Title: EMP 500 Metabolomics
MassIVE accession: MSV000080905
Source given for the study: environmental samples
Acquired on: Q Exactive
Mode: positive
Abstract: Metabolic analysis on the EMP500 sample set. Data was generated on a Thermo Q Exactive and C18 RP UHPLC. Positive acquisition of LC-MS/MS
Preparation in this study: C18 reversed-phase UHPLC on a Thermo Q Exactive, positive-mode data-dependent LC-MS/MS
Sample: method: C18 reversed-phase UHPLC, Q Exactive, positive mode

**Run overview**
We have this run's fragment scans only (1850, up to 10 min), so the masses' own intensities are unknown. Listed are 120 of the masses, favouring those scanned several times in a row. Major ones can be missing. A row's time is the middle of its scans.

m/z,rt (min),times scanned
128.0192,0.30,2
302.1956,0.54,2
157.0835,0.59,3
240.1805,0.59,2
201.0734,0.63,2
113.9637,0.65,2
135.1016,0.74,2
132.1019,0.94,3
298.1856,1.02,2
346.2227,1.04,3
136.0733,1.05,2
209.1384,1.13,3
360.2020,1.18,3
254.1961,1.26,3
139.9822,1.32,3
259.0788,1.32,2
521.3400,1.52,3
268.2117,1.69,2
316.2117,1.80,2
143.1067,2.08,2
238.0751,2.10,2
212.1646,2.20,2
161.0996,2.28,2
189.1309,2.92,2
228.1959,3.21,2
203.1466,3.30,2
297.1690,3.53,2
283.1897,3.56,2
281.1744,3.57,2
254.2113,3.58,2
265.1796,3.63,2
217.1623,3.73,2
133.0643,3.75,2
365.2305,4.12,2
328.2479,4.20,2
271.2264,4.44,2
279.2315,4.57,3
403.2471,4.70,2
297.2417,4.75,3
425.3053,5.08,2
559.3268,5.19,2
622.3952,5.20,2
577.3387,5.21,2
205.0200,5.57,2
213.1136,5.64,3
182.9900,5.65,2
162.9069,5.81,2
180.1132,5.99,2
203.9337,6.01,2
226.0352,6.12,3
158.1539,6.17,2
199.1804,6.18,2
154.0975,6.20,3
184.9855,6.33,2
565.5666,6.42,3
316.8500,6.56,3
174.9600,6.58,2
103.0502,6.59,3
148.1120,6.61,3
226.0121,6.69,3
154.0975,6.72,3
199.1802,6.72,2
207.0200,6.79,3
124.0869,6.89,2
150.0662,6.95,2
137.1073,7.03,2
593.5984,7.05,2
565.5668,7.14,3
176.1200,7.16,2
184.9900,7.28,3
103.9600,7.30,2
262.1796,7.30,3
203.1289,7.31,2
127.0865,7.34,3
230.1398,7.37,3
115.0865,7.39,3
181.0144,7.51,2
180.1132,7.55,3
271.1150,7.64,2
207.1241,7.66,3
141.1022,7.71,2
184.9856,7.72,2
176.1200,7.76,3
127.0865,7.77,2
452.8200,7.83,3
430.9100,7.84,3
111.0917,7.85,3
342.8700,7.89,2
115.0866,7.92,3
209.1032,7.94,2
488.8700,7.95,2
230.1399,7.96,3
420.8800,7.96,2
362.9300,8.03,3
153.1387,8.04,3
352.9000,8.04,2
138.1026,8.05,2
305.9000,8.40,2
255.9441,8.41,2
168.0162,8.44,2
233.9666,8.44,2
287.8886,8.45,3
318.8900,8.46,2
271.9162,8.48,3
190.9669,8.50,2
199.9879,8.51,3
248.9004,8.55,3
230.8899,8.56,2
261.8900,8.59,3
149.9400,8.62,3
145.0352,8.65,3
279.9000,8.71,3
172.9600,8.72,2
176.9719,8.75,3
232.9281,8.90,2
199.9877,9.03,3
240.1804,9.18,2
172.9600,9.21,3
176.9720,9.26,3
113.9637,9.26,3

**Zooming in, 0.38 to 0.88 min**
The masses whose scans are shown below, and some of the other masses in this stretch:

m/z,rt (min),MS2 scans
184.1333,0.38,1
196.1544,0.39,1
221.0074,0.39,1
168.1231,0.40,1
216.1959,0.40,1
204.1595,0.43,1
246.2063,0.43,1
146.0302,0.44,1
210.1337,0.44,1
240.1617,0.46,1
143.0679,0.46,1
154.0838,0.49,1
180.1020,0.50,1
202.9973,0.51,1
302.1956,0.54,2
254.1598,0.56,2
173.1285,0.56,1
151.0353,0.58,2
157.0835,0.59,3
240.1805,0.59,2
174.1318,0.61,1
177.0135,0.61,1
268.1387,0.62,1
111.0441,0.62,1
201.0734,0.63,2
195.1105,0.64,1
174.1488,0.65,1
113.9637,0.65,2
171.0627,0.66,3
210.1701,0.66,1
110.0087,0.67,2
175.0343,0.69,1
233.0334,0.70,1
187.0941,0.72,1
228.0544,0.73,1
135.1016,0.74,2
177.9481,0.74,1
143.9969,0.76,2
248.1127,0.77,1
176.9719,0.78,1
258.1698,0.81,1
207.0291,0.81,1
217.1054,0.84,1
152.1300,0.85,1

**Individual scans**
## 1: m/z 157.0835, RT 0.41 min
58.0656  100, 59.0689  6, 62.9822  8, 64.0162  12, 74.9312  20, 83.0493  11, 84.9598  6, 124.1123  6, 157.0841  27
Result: Best ion formula, uncertain: C6H14NaO3+. This scan alone may not settle the call. Much of the strong signal is not assigned to this ion.

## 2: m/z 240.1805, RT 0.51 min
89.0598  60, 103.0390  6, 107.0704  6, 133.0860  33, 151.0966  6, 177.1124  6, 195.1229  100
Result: Peaks explained: 195.1229 C8H19O5+, 177.1124 C8H17O4+, 151.0966 C6H15O4+, 107.0704 C4H11O3+, 103.0390 C4H7O3+, 89.0598 C4H9O2+. [M+NH4]+ of C10H22O5, probably 3,6,9,12-Tetraoxatetradecan-1-ol, CCOCCOCCOCCOCCO. Likely class: Organooxygen compounds.
Structure candidates for C10H22O5 [M+NH4]+, most likely first:
- 3,6,9,12-Tetraoxatetradecan-1-ol, CCOCCOCCOCCOCCO (0.73)
- none of these (0.27)

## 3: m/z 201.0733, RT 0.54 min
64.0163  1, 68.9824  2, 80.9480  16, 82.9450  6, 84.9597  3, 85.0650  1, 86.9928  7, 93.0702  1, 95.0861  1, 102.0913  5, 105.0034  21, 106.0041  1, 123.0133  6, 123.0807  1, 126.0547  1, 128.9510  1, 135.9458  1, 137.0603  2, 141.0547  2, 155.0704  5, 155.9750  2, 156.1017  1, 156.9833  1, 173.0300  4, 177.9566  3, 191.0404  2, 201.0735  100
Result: Best ion formula, uncertain: C7H14NaO5+. This ion alone may not settle the call.

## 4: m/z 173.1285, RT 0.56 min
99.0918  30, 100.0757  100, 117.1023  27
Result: [M+H]+ of C8H16N2O2; best candidate, uncertain: N-[2-(propanoylamino)ethyl]propanamide, CCC(=O)NCCNC(=O)CC. Likely class: Carboxylic acids and derivatives.
Structure candidates for C8H16N2O2 [M+H]+, most likely first:
- N-[2-(propanoylamino)ethyl]propanamide, CCC(=O)NCCNC(=O)CC (0.53)
- none of these (0.47)

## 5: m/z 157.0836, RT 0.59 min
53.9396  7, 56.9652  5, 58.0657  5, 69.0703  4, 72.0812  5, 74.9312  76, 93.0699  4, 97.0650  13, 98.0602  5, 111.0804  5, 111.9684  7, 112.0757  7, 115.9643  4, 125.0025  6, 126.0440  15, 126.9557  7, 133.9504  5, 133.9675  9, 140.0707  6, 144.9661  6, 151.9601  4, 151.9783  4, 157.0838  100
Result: Best ion formula, uncertain: C6H14NaO3+. This scan alone may not settle the call.

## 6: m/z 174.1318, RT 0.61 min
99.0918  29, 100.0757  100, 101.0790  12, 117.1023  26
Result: C8H17N2O2+; most likely C8H16N2O2 as [M+H]+. No structure assigned. The selected precursor is its M+1 isotope peak.

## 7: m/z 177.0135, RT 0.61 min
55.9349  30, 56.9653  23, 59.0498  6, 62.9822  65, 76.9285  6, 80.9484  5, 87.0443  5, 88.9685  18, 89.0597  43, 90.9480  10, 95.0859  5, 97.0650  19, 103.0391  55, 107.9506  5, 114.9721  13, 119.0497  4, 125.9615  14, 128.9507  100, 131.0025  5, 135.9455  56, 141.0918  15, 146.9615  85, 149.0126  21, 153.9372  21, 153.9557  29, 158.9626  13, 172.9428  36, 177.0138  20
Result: Reads as inorganic or metal-containing ion.

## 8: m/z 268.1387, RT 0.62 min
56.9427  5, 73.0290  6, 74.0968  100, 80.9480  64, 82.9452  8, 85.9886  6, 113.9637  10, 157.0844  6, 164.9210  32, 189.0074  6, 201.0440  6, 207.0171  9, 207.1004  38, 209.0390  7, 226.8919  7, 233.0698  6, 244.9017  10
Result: The ion is C10H22NO7+. This scan alone may not settle the call. Much of the strong signal is not assigned to this ion.

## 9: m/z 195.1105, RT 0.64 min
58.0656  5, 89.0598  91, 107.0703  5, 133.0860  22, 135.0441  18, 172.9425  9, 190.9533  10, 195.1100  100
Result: Elutes with scan 4, and together they fit one molecule, C8H16N2O2, as [M+H]+ there and [M+Na]+ here. That would make the ion C8H16N2NaO2+.

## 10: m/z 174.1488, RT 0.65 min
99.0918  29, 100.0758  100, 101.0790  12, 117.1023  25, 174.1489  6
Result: The ion is C9H20NO2+.

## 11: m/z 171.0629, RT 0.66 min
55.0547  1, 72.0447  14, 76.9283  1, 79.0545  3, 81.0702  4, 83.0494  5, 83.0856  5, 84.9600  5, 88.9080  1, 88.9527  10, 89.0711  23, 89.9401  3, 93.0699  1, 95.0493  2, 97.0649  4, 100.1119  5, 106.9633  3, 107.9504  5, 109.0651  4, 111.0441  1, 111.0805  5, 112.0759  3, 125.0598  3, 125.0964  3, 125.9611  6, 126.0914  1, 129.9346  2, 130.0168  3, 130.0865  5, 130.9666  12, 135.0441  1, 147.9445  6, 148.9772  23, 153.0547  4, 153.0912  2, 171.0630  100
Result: The ion is C6H12NaO4+. This ion alone may not settle the call.

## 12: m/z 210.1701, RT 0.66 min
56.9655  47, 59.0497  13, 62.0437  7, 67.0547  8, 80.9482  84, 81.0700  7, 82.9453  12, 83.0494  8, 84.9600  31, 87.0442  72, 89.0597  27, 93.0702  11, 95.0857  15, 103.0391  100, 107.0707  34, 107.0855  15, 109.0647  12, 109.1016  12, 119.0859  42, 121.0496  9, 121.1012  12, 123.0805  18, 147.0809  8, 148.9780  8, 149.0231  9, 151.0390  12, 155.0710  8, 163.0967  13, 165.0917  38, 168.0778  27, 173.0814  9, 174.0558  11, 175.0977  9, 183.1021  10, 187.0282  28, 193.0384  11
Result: Best ion formula, uncertain: C9H24NO4+. Much of the strong signal is not assigned to this ion.

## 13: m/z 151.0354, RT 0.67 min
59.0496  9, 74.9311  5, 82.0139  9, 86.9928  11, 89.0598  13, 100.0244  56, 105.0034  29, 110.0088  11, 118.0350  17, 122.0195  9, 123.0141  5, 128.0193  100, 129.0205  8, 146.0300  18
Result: Probably not a sample metabolite as such: magnesium adduct ion, MgC5H7N2O2+.

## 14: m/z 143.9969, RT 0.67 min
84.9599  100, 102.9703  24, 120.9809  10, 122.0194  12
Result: Reads as inorganic or metal-containing ion.

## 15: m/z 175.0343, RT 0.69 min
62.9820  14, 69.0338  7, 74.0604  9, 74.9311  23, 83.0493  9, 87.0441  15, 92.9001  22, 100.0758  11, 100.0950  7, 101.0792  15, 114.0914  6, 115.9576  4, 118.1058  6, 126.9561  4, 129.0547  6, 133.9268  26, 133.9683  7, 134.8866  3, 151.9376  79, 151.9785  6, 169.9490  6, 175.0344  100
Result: Reads as inorganic or metal-containing ion.

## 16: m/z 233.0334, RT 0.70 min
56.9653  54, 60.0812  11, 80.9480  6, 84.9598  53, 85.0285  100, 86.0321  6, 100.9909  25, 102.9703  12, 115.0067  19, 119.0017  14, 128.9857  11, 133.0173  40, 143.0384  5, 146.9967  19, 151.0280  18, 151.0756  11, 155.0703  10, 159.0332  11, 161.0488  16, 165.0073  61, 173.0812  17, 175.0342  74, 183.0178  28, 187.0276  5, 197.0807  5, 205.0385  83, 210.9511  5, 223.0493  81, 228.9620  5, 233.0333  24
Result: Probably not a sample metabolite as such: calcium adduct ion, CaC7H13O6+.

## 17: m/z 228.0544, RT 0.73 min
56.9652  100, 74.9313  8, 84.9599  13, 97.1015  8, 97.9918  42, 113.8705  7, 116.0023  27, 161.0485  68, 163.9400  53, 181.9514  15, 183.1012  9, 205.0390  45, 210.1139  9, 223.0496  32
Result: Probably not a sample metabolite as such: calcium adduct ion, CaC8H14NO4+.

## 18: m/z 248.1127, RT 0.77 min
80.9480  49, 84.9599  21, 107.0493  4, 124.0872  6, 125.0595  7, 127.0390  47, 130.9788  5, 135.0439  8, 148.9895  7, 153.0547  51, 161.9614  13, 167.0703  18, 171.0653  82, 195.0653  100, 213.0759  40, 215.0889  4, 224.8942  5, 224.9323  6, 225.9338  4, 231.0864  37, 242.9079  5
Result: Fragment formulas: 231.0864 C10H15O6+, 213.0759 C10H13O5+, 195.0653 C10H11O4+, 171.0653 C8H11O4+, 153.0547 C8H9O3+, 127.0390 C6H7O3+. C10H18NO6+; most likely C10H14O6 as [M+NH4]+. No structure assigned.

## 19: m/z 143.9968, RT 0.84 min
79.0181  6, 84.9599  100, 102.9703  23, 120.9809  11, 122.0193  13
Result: Reads as inorganic or metal-containing ion.

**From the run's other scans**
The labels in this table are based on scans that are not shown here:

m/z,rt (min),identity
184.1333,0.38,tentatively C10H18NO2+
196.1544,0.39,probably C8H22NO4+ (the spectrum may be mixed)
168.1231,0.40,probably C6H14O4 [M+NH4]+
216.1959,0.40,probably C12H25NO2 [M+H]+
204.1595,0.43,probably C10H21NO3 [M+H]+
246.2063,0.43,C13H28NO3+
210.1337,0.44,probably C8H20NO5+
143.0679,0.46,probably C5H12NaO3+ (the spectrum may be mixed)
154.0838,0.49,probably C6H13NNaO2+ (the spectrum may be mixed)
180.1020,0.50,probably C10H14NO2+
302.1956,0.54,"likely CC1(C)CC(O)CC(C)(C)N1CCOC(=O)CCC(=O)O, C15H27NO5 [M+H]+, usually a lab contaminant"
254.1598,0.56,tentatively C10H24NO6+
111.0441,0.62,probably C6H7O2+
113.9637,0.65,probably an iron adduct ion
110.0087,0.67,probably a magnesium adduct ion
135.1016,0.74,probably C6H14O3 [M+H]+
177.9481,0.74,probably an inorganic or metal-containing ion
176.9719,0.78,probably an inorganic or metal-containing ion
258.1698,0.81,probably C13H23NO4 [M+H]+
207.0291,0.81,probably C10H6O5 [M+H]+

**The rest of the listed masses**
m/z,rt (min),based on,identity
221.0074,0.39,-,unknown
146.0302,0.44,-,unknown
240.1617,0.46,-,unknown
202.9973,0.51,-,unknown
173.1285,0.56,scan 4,"tentatively N-[2-(propanoylamino)ethyl]propanamide, C8H16N2O2 [M+H]+, usually a lab contaminant"
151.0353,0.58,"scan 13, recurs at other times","probably a magnesium adduct ion (perhaps background, or a peak's tail)"
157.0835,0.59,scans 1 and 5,tentatively C6H14NaO3+ (the spectrum may be mixed)
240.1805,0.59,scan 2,"likely 3,6,9,12-Tetraoxatetradecan-1-ol, C10H22O5 [M+NH4]+, usually a lab contaminant"
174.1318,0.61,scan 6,perhaps an isotope peak of C8H17N2O2+
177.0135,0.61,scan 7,probably an inorganic or metal-containing ion
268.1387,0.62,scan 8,probably C10H22NO7+ (the spectrum may be mixed)
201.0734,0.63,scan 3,tentatively C7H14NaO5+
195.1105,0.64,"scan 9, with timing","probably [M+Na]+ of the molecule that gives 173.1285 (tentatively N-[2-(propanoylamino)ethyl]propanamide), usually a lab contaminant"
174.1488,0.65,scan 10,C9H20NO2+
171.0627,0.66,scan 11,probably C6H12NaO4+
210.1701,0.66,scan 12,tentatively C9H24NO4+ (the spectrum may be mixed)
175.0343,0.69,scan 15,probably an inorganic or metal-containing ion
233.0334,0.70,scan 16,probably a calcium adduct ion
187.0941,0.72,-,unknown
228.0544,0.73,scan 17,probably a calcium adduct ion
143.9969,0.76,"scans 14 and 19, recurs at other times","probably an inorganic or metal-containing ion (perhaps background, or a peak's tail)"
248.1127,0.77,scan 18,probably C10H14O6 [M+NH4]+
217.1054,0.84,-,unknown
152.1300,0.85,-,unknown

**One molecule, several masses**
- At 0.56 min, 2 masses probably come from one molecule, tentatively N-[2-(propanoylamino)ethyl]propanamide (C8H16N2O2), usually a lab contaminant: 173.1285 [M+H]+ and 195.1105 [M+Na]+.